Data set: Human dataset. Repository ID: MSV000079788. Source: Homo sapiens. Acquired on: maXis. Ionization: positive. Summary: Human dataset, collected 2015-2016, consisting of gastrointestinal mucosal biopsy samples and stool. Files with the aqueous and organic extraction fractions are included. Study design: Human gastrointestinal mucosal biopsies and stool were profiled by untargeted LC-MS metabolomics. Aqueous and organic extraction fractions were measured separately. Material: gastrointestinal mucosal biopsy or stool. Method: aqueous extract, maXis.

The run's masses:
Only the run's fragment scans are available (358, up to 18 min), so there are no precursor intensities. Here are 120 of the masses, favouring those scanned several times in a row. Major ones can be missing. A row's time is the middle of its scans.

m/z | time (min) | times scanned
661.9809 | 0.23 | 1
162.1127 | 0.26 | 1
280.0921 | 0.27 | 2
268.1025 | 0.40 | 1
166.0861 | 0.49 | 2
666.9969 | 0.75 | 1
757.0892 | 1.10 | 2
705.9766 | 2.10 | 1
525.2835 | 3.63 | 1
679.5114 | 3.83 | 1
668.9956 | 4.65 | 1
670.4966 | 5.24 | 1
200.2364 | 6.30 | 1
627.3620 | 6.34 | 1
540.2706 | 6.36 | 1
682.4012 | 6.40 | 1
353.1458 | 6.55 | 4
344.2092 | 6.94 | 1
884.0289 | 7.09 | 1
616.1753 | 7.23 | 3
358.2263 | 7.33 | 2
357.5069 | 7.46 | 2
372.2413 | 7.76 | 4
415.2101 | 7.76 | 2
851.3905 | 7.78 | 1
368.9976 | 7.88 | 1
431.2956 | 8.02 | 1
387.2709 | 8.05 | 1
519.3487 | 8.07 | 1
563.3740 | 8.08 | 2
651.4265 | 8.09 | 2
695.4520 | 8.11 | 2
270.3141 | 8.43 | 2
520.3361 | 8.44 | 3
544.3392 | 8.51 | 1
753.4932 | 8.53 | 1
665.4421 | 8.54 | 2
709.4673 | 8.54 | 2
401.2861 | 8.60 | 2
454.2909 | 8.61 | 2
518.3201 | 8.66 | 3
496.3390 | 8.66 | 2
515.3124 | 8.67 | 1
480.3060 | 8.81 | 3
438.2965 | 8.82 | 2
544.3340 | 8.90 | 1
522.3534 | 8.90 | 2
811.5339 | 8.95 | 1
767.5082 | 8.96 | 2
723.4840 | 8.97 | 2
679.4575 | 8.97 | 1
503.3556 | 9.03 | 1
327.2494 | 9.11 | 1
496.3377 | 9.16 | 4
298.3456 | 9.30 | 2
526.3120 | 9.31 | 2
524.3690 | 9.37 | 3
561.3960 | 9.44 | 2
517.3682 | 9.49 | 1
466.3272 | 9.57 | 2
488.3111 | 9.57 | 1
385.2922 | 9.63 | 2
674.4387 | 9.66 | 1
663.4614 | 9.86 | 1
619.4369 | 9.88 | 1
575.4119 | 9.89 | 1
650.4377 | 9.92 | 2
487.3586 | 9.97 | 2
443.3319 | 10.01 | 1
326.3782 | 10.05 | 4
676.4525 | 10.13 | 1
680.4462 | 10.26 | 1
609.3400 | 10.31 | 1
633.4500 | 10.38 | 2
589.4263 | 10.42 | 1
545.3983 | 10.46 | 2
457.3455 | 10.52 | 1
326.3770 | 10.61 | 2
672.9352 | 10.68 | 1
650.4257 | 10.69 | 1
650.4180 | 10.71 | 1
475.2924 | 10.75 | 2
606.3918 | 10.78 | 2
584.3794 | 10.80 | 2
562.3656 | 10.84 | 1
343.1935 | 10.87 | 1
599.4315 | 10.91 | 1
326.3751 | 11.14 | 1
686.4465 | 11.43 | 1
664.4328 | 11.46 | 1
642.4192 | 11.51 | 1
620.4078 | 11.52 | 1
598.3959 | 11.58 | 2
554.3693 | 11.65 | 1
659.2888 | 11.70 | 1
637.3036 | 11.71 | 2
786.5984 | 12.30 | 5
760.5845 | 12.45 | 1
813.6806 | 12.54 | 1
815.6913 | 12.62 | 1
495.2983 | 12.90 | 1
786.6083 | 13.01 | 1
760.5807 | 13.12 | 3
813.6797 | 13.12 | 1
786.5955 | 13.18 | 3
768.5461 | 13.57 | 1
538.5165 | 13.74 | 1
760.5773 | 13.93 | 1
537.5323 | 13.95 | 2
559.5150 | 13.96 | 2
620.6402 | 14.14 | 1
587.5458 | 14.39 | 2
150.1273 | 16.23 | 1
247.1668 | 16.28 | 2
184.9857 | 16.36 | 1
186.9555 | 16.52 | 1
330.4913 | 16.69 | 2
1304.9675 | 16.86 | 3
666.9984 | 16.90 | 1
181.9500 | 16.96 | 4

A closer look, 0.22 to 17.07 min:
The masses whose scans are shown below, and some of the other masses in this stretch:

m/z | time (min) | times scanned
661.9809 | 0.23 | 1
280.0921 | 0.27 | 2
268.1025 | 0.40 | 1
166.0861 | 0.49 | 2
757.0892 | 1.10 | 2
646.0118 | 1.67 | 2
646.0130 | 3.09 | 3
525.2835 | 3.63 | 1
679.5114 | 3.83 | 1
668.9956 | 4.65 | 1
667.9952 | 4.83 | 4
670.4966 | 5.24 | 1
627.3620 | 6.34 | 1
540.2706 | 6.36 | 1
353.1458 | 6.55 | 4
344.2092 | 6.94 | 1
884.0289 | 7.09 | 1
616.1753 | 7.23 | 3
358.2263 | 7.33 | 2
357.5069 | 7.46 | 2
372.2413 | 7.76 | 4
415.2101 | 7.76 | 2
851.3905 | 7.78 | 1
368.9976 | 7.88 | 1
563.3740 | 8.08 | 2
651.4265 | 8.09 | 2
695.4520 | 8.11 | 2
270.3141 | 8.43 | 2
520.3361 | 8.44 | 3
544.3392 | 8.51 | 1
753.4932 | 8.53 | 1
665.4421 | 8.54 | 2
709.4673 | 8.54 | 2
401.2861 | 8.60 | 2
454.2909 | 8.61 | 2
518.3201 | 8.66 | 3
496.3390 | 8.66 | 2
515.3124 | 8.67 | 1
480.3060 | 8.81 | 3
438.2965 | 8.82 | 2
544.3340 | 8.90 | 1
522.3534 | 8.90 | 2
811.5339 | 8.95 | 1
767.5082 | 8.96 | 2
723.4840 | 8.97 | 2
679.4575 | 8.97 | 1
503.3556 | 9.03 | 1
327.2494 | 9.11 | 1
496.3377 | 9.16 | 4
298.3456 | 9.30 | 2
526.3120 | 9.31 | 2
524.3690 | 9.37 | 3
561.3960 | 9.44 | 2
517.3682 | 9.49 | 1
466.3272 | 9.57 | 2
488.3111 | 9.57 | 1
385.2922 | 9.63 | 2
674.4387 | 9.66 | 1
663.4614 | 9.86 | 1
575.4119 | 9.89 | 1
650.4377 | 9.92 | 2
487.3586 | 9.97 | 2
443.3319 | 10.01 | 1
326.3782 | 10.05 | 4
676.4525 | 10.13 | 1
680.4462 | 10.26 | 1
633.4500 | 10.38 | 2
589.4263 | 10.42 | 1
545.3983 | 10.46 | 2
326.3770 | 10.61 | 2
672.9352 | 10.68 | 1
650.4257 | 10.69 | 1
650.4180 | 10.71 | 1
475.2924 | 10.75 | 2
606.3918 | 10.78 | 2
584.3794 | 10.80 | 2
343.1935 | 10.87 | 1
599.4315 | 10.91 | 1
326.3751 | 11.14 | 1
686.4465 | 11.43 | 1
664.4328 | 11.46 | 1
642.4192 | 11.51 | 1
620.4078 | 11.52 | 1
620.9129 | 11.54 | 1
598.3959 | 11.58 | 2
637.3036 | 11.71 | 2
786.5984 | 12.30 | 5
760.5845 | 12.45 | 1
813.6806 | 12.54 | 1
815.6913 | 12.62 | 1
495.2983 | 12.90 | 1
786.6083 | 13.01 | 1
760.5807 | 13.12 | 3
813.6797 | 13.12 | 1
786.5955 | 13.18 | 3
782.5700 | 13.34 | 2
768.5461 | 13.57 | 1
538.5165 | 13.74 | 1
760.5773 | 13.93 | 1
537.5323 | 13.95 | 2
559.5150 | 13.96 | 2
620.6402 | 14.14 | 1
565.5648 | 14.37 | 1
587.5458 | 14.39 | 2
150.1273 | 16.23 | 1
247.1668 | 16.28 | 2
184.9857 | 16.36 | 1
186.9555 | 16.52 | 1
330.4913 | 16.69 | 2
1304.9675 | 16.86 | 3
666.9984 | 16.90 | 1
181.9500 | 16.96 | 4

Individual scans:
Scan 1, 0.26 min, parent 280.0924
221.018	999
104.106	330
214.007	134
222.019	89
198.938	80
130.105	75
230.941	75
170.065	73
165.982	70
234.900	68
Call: Tentatively Glycero-3-phosphocholine, C[N+](C)(C)CCOP(=O)([O-])OCC(O)CO (C8H20NO6P, [M+Na]+). Confidence 0.58.
Annotated peaks: m/z 221.018 C5H11NaO6P+ loss of C3H9N | m/z 104.106 C5H14NO+ loss of C3H6NaO5P
Chance of each structure for C8H20NO6P [M+Na]+: Glycero-3-phosphocholine, C[N+](C)(C)CCOP(=O)([O-])OCC(O)CO (0.58) | beta-glycerylphosphocholine, C[N+](C)(C)CCOP(=O)([O-])OC(CO)CO (0.13) | other (0.29)

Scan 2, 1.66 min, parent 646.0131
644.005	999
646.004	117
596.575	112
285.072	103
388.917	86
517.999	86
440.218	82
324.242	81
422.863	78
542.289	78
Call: No annotation.

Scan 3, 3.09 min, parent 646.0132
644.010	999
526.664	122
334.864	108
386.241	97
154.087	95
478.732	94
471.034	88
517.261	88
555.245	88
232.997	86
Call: By mass alone: 154.087 C8H12NO2+.

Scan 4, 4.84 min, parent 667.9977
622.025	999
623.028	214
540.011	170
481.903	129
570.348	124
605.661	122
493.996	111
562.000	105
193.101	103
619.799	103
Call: No annotation.

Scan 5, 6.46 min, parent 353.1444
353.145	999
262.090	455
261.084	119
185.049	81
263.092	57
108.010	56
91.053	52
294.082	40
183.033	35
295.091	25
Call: The ion is C25H22P+. This scan alone may not settle the call. Confidence 0.95.
Annotated peaks: m/z 353.145 C25H22P+ (precursor) | m/z 261.084 C18H14P+ loss of C7H8 | m/z 185.049 C12H10P+ loss of C13H12

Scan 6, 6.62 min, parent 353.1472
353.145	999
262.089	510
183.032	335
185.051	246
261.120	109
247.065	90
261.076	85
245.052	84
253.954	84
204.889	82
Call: The ion is C25H22P+. This scan alone may not settle the call.

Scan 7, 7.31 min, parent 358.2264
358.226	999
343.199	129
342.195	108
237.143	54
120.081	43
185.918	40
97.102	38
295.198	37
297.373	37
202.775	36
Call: Ion formula probably C24H28N3+.

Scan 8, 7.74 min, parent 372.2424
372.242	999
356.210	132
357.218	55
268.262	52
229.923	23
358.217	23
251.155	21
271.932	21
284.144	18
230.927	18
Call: The ion is C25H30N3+.

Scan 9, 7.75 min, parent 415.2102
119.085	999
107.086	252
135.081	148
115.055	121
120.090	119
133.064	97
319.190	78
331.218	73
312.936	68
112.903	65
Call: The ion is C24H31O6+. This scan alone may not settle the call. Confidence 0.92.
Annotated peaks: m/z 319.190 C19H27O4+ loss of C5H4O2 | m/z 135.081 C9H11O+ | m/z 133.064 C9H9O+ | m/z 119.085 C9H11+ | m/z 115.055 C9H7+ | m/z 107.086 C8H11+

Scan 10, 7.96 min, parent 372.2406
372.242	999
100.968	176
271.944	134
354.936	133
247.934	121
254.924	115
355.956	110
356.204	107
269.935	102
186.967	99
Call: Ion formula probably C25H30N3+. This scan alone may not settle the call.

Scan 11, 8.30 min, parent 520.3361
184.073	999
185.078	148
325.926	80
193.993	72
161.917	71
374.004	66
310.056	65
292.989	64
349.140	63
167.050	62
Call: A weak lead: LPC 18:2, C26H50NO7P, [M+H]+. Confidence 0.59.
Annotated peaks: m/z 349.140 C15H26O7P+ loss of C11H25N | m/z 184.073 C5H15NO4P+ | m/z 167.050 C12H7O+

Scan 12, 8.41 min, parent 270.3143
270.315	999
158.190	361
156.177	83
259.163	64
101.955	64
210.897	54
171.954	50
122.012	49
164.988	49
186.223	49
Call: Ion formula probably C18H40N+. May be an in-source fragment.

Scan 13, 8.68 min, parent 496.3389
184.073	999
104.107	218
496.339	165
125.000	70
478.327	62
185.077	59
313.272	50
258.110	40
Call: lysophosphatidylcholine; LPC 16:0; C24H50NO7P; [M+H]+.
Annotated peaks: m/z 496.339 C24H51NO7P+ (precursor) | m/z 478.327 C24H49NO6P+ loss of H2O | m/z 313.272 C19H37O3+ loss of C5H14NO4P | m/z 184.073 C5H15NO4P+ | m/z 125.000 C2H6O4P+ | m/z 104.107 C5H14NO+

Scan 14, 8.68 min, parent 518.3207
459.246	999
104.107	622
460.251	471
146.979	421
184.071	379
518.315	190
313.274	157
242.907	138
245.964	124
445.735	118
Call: Appears at about the same time as scan 13, and the two masses fit one molecule, C24H50NO7P, as [M+H]+ there and [M+Na]+ here. Probably LPC 16:0, C24H50NO7P, as [M+Na]+. Confidence 0.76.
Annotated peaks: m/z 518.315 C24H50NNaO7P+ (precursor) | m/z 459.246 C21H41NaO7P+ loss of C3H9N | m/z 313.274 C19H37O3+ | m/z 104.107 C5H14NO+

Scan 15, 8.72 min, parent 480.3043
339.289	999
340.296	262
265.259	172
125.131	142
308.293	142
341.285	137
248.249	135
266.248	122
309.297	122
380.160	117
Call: C23H47NO7P+; most likely C23H46NO7P as [M+H]+. No structure assigned. This scan alone may not settle the call. Confidence 0.92.
Annotated peaks: m/z 339.289 C21H39O3+ loss of C2H8NO4P | m/z 308.293 C20H38NO+ loss of C3H9O6P | m/z 266.248 C17H32NO+ | m/z 125.131 C9H17+

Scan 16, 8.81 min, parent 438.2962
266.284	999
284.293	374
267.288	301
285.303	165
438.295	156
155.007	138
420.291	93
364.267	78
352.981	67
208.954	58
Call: C21H45NO6P+; most likely C21H44NO6P as [M+H]+. No structure assigned. This scan alone may not settle the call. Confidence 0.90.
Annotated peaks: m/z 438.295 C21H45NO6P+ (precursor) | m/z 284.293 C18H38NO+ loss of C3H7O5P | m/z 266.284 C18H36N+ loss of C3H9O6P

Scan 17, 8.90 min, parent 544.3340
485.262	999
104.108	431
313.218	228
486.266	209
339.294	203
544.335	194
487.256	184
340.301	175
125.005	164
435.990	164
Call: A weak lead: LPC 18:1, C26H52NO7P, [M+Na]+.

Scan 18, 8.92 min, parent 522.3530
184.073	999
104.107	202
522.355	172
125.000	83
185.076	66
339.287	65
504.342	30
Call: Comes out with scan 17, and together they fit one molecule, C26H52NO7P, as [M+Na]+ there and [M+H]+ here. LPC 18:1, C26H52NO7P, [M+H]+; lysophosphatidylcholine by its class-specific fragments.
Annotated peaks: m/z 522.355 C26H53NO7P+ (precursor) | m/z 339.287 C21H39O3+ loss of C5H14NO4P | m/z 184.073 C5H15NO4P+ | m/z 125.000 C2H6O4P+ | m/z 104.107 C5H14NO+

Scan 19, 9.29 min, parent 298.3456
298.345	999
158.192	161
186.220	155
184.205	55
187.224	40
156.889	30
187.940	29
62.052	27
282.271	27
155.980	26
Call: Ion formula probably C20H44N+.

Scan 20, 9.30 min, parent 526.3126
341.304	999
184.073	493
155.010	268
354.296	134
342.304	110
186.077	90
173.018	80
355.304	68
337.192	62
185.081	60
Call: A weak lead: LPS 18:0, C24H48NO9P, [M+H]+. Confidence 0.55.
Annotated peaks: m/z 354.296 C21H40NO3+ loss of C3H9O6P | m/z 341.304 C21H41O3+ loss of C3H8NO6P | m/z 185.081 C9H13O4+ | m/z 184.073 C5H15NO4P+ | m/z 155.010 C3H8O5P+

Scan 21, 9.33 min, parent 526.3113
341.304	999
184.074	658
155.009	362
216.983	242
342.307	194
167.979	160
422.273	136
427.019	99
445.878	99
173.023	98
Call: A weak lead: LPS 18:0, C24H48NO9P, [M+H]+. Confidence 0.59.
Annotated peaks: m/z 341.304 C21H41O3+ loss of C3H8NO6P | m/z 184.074 C5H15NO4P+ | m/z 155.009 C3H8O5P+

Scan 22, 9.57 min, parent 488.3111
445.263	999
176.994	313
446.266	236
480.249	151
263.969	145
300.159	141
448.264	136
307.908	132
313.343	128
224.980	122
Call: Ion formula probably C23H48NNaO6P+. Much of the strong signal is not assigned to this ion.

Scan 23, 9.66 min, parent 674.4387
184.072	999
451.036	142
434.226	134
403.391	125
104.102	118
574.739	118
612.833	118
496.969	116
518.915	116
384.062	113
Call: Probably PS 29:1, C35H66NO10P, as [M+H-H2O]+.

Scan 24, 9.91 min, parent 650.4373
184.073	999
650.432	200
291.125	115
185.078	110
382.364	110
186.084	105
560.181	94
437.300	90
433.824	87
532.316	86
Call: Probably PC 25:1;O, C33H64NO9P, as [M+H]+. Confidence 0.76.
Annotated peaks: m/z 650.432 C33H65NO9P+ (precursor) | m/z 437.300 C22H46O6P+ | m/z 184.073 C5H15NO4P+

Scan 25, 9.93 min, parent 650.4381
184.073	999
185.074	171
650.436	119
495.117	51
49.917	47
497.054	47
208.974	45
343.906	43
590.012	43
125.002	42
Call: C33H65NO9P+; most likely C33H64NO9P as [M+H]+. No structure assigned. Confidence 0.80.
Annotated peaks: m/z 650.436 C33H65NO9P+ (precursor) | m/z 184.073 C5H15NO4P+

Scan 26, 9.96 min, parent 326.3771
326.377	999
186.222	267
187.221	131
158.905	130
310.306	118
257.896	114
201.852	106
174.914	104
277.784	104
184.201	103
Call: Ion formula probably C22H48N+.

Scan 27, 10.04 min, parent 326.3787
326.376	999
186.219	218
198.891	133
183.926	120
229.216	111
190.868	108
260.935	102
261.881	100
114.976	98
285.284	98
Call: The ion is C22H48N+. This scan alone may not settle the call.

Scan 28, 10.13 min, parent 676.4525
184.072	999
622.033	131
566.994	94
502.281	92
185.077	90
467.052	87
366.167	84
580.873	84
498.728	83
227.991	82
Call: Ion formula probably C35H67NO9P+. Confidence 0.78.
Annotated peaks: m/z 184.072 C5H15NO4P+

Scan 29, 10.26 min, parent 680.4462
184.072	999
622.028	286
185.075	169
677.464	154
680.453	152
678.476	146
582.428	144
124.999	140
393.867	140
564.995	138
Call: Ion formula probably C34H67NO10P+. Much of the strong signal is not assigned to this ion.

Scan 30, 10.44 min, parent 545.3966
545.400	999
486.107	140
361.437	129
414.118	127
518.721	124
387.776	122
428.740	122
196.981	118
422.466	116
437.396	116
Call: Ion formula probably C28H58NaO8+. This ion alone may not settle the call. Much of the strong signal is not assigned to this ion.

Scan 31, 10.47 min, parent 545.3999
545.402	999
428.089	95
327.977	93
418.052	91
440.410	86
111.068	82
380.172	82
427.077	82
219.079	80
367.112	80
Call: Ion formula probably C28H58NaO8+. This ion alone may not settle the call.

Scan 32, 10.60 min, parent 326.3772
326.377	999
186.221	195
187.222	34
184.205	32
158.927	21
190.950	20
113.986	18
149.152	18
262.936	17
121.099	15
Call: Tentatively Didecyl-dimethylammonium, CCCCCCCCCC[N+](C)(C)CCCCCCCCCC or a related isomer (C22H48N, [M]+). Confidence 0.58.
Annotated peaks: m/z 326.377 C22H48N+ (precursor) | m/z 186.221 C12H28N+ loss of C10H20 | m/z 184.205 C12H26N+ loss of C10H22

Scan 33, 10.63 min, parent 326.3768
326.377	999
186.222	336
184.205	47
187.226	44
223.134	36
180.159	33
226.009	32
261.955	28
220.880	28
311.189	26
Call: Tentatively Didecyl-dimethylammonium, CCCCCCCCCC[N+](C)(C)CCCCCCCCCC or a related isomer (C22H48N, [M]+). Confidence 0.58.
Annotated peaks: m/z 326.377 C22H48N+ (precursor) | m/z 186.222 C12H28N+ loss of C10H20 | m/z 184.205 C12H26N+ loss of C10H22

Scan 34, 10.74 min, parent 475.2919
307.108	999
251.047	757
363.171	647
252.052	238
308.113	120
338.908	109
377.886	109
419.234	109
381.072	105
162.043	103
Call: Ion formula probably C28H40N2NaO3+.

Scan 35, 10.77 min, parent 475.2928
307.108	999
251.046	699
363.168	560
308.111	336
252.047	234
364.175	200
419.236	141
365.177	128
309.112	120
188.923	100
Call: C28H44O4P+; most likely C28H43O4P as [M+H]+. No structure assigned. This scan alone may not settle the call. Confidence 0.83.
Annotated peaks: m/z 419.236 C24H36O4P+ loss of C4H8 | m/z 363.168 C20H28O4P+ loss of C8H16 | m/z 307.108 C16H20O4P+ loss of C12H24 | m/z 251.046 C12H12O4P+
Chance of each structure for C28H43O4P [M+H]+: bis(2,4-ditert-butylphenyl) hydrogen phosphate, CC(C)(C)c1ccc(OP(=O)(O)Oc2ccc(C(C)(C)C)cc2C(C)(C)C)c(C(C)(C)C)c1 (0.47) | other (0.53)

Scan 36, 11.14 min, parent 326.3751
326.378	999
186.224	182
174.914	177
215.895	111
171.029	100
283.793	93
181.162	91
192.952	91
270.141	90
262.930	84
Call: Ion formula probably C22H48N+. This scan alone may not settle the call.

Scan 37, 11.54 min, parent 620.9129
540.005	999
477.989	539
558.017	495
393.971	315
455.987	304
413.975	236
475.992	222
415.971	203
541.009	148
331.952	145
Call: Likely inorganic or metal-containing ion. Confidence 0.80.

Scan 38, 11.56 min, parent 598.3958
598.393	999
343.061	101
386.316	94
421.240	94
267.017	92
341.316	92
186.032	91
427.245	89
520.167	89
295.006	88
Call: Ion formula probably C40H53O4+. What was isolated is the M+1 isotope of that ion.

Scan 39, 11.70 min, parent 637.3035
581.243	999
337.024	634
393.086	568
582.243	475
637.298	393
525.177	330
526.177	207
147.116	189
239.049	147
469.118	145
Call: Ion formula probably C33H51O8P2+. Confidence 0.58.
Annotated peaks: m/z 637.298 C33H51O8P2+ (precursor) | m/z 581.243 C29H43O8P2+ loss of C4H8 | m/z 525.177 C25H35O8P2+ loss of C8H16 | m/z 469.118 C21H27O8P2+ loss of C12H24 | m/z 393.086 C15H23O8P2+ | m/z 147.116 C11H15+
Chance of each structure for C33H50O8P2 [M+H]+: CC(C)(C)c1ccc(OP2(=O)OCC3(CO2)COP(=O)(Oc2ccc(C(C)(C)C)cc2C(C)(C)C)OC3)c(C(C)(C)C)c1 (0.47) | other (0.53)

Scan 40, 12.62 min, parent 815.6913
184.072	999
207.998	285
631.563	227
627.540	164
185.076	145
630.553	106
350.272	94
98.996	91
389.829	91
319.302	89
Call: Ion formula probably C47H96N2O6P+. This scan alone may not settle the call. Confidence 0.60.
Annotated peaks: m/z 207.998 C5H7NO6P+ | m/z 184.072 C5H15NO4P+

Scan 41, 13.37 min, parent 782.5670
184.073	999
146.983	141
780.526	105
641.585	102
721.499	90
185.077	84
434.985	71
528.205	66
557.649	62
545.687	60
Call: Probably PC 36:4, C44H80NO8P, as [M+H]+. Confidence 0.76.
Annotated peaks: m/z 641.585 C43H77O3+ loss of CH4NO5P | m/z 184.073 C5H15NO4P+ | m/z 146.983 C4H4O4P+

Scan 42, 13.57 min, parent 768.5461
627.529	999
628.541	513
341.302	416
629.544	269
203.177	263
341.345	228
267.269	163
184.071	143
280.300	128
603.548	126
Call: Ion formula probably C43H79NO8P+. Confidence 0.82. Likely class: Glycerophospholipids.
Annotated peaks: m/z 628.541 C37H75NO4P+ loss of C6H4O4 | m/z 627.529 C41H71O4+ loss of C2H8NO4P | m/z 341.302 C21H41O3+ | m/z 280.300 C19H38N+ | m/z 267.269 C18H35O+ | m/z 203.177 C15H23+

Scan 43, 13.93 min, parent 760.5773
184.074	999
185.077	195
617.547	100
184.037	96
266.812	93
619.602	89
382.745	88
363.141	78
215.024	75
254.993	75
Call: Probably PC 34:1, C42H82NO8P, as [M+H]+. This scan alone may not settle the call. Confidence 0.82.
Annotated peaks: m/z 619.602 C41H79O3+ loss of CH4NO5P | m/z 617.547 C40H73O4+ | m/z 184.037 C4H11NO5P+

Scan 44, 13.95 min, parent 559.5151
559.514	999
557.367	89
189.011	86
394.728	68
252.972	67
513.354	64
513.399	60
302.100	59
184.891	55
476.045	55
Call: The ion is C34H68N2NaO2+. This ion alone may not settle the call.

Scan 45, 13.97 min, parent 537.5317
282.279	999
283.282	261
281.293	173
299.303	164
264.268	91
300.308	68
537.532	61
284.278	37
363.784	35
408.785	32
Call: The ion is C34H69N2O2+. This scan alone may not settle the call. Confidence 0.94.
Annotated peaks: m/z 537.532 C34H69N2O2+ (precursor) | m/z 299.303 C18H39N2O+ | m/z 282.279 C18H36NO+ | m/z 281.293 C18H37N2+ | m/z 264.268 C18H34N+
Chance of each structure for C34H68N2O2 [M+H]+: N-(1-amino-3-hydroxyoctadec-4-en-2-yl)hexadecanamide, CCCCCCCCCCCCCC=CC(O)C(CN)NC(=O)CCCCCCCCCCCCCCC (0.06) | N-[2-(hexadecanoylamino)ethyl]hexadecanamide, CCCCCCCCCCCCCCCC(=O)NCCNC(=O)CCCCCCCCCCCCCCC (0.05) | other (0.89)

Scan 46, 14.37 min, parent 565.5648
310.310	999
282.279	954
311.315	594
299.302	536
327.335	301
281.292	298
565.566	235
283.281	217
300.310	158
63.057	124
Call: Ion formula probably C36H73N2O2+. Confidence 0.56.
Annotated peaks: m/z 565.566 C36H73N2O2+ (precursor) | m/z 327.335 C20H43N2O+ | m/z 310.310 C20H40NO+ | m/z 299.302 C18H39N2O+ | m/z 282.279 C18H36NO+
Chance of each structure for C36H72N2O2 [M+H]+: N-[2-(hexadecanoylamino)ethyl]octadecanamide, CCCCCCCCCCCCCCCCCC(=O)NCCNC(=O)CCCCCCCCCCCCCCC (0.40) | N-[4-(hexadecanoylamino)butyl]hexadecanamide, CCCCCCCCCCCCCCCC(=O)NCCCCNC(=O)CCCCCCCCCCCCCCC (0.05) | other (0.55)

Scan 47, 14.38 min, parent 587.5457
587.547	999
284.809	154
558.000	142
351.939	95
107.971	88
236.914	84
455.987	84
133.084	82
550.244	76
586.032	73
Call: Ion formula probably C36H72N2NaO2+. This ion alone may not settle the call.

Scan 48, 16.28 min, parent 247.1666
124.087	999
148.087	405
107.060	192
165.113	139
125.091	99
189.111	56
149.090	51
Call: Ion formula probably C12H19N6+. Confidence 0.74.
Annotated peaks: m/z 165.113 C8H13N4+ loss of C4H6N2 | m/z 148.087 C8H10N3+ loss of C4H9N3 | m/z 124.087 C6H10N3+ loss of C6H9N3 | m/z 107.060 C6H7N2+ loss of C6H12N4

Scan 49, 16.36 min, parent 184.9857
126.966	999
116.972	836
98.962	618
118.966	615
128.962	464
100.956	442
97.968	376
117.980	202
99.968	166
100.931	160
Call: Likely inorganic or metal-containing ion. Confidence 0.80.

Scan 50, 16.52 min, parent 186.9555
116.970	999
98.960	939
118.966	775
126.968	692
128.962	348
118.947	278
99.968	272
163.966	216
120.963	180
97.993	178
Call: Likely inorganic or metal-containing ion. Confidence 0.80.

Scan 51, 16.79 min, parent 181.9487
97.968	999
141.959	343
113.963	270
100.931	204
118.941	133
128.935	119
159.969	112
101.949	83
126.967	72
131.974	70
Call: Likely inorganic or metal-containing ion. Confidence 0.80.

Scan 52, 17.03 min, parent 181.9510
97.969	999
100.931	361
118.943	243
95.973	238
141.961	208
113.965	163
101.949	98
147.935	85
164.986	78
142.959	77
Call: Likely inorganic or metal-containing ion. Confidence 0.80.

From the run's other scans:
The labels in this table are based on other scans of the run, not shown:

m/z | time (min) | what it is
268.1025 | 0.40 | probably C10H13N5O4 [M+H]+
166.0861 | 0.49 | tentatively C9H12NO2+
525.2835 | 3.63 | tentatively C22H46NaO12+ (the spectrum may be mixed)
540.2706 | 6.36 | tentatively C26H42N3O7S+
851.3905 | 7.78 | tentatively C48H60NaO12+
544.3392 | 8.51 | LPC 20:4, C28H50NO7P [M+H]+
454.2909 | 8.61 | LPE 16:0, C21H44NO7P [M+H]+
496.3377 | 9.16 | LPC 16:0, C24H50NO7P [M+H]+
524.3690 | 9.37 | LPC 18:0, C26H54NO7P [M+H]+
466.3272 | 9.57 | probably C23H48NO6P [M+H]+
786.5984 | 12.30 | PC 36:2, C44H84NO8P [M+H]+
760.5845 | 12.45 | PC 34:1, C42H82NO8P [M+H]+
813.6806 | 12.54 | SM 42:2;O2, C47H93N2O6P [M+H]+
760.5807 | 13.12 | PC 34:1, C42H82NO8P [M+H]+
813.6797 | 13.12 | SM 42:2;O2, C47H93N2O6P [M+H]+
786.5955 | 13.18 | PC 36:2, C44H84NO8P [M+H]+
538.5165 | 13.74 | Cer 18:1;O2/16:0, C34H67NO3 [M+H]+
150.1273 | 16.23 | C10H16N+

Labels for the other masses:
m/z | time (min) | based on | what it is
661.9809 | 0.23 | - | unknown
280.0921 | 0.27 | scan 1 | tentatively Glycero-3-phosphocholine, C8H20NO6P [M+Na]+
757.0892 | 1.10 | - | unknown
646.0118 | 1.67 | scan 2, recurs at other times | unknown (perhaps background, or a peak's tail)
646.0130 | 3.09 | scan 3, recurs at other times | unknown (perhaps background, or a peak's tail)
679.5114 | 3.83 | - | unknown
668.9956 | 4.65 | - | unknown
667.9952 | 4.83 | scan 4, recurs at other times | unknown (perhaps background, or a peak's tail)
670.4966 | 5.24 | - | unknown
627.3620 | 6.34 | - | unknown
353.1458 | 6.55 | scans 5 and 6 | probably C25H22P+
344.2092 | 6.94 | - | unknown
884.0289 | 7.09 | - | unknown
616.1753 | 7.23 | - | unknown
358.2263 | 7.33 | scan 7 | tentatively C24H28N3+
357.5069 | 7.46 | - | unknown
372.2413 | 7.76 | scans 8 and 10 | probably C25H30N3+
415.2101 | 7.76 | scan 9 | probably C24H31O6+
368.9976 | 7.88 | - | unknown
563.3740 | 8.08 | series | likely an ethoxylated polymer, in a series 44.026 Da apart in neutral mass
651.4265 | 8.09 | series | likely an ethoxylated polymer, in a series 44.026 Da apart in neutral mass
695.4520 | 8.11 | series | likely an ethoxylated polymer, in a series 44.026 Da apart in neutral mass
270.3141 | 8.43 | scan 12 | tentatively C18H40N+
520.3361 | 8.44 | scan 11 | tentatively LPC 18:2, C26H50NO7P [M+H]+
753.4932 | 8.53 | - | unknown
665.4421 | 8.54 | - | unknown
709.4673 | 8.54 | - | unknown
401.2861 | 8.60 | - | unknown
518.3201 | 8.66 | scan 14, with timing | probably [M+Na]+ of the molecule that gives 496.3390 (LPC 16:0)
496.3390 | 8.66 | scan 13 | LPC 16:0, C24H50NO7P [M+H]+
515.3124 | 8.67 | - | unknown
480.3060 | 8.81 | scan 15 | probably C23H46NO7P [M+H]+
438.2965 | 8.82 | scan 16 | probably C21H44NO6P [M+H]+
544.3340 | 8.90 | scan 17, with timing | probably [M+Na]+ of the molecule that gives 522.3534 (LPC 18:1)
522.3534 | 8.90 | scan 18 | LPC 18:1, C26H52NO7P [M+H]+
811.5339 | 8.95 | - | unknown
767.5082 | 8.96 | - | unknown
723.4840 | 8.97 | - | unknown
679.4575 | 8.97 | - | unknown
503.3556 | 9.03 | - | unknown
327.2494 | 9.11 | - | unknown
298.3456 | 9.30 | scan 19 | tentatively C20H44N+
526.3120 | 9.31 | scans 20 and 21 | tentatively LPS 18:0, C24H48NO9P [M+H]+
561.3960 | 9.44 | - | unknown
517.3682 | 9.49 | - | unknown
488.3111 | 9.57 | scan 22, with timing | probably [M+Na]+ of the molecule that gives 466.3272 (C23H48NO6P)
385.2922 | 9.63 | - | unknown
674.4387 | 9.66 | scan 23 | likely PS 29:1, C35H66NO10P [M+H-H2O]+
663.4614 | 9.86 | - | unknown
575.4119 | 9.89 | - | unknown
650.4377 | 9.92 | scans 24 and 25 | likely PC 25:1;O, C33H64NO9P [M+H]+
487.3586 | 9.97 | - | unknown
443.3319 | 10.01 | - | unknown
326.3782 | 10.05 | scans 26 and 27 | tentatively C22H48N+
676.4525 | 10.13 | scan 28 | tentatively C35H67NO9P+
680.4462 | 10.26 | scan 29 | tentatively C34H67NO10P+ (the spectrum may be mixed)
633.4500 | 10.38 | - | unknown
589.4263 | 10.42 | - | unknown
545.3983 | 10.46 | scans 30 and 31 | tentatively C28H58NaO8+ (the spectrum may be mixed)
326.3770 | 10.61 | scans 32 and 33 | tentatively Didecyl-dimethylammonium or an isomer, C22H48N [M]+, usually a lab contaminant
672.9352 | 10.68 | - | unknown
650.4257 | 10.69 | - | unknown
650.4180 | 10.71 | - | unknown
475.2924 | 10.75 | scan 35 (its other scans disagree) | probably C28H43O4P [M+H]+
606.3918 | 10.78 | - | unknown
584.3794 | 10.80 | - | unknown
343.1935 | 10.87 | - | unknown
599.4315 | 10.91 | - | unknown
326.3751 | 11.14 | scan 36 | tentatively C22H48N+
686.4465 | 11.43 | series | likely an ethoxylated polymer, in a series 44.026 Da apart in neutral mass
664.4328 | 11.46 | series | likely an ethoxylated polymer, in a series 44.026 Da apart in neutral mass
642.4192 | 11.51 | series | likely an ethoxylated polymer, in a series 44.026 Da apart in neutral mass
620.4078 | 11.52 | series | likely an ethoxylated polymer, in a series 44.026 Da apart in neutral mass
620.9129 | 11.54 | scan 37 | probably an inorganic or metal-containing ion
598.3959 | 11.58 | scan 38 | perhaps an isotope peak of C40H53O4+, in a PEG-type series, so probably a contaminant
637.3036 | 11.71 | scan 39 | tentatively C33H51O8P2+
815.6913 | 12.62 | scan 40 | tentatively C47H96N2O6P+
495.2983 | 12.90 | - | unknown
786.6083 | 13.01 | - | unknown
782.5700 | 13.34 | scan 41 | likely PC 36:4, C44H80NO8P [M+H]+
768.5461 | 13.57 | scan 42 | tentatively C43H79NO8P+
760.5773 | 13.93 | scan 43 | likely PC 34:1, C42H82NO8P [M+H]+
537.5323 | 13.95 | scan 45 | probably C34H69N2O2+
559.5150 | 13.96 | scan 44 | probably C34H68N2NaO2+
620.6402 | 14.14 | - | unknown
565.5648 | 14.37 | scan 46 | tentatively C36H73N2O2+
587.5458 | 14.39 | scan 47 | tentatively C36H72N2NaO2+
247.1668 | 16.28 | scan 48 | tentatively C12H19N6+
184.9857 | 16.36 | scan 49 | probably an inorganic or metal-containing ion
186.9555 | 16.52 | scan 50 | probably an inorganic or metal-containing ion
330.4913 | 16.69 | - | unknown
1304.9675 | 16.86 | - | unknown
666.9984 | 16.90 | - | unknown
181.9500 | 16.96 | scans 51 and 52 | probably an inorganic or metal-containing ion

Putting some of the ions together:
- At 8.66 min, 2 masses probably come from one molecule, LPC 16:0 (C24H50NO7P): 496.3390 [M+H]+ and 518.3201 [M+Na]+.
- At 8.90 min, 2 masses probably come from one molecule, LPC 18:1 (C26H52NO7P): 522.3534 [M+H]+ and 544.3340 [M+Na]+.
- At 9.57 min, 2 masses probably come from one molecule, C23H48NO6P: 466.3272 [M+H]+ and 488.3111 [M+Na]+.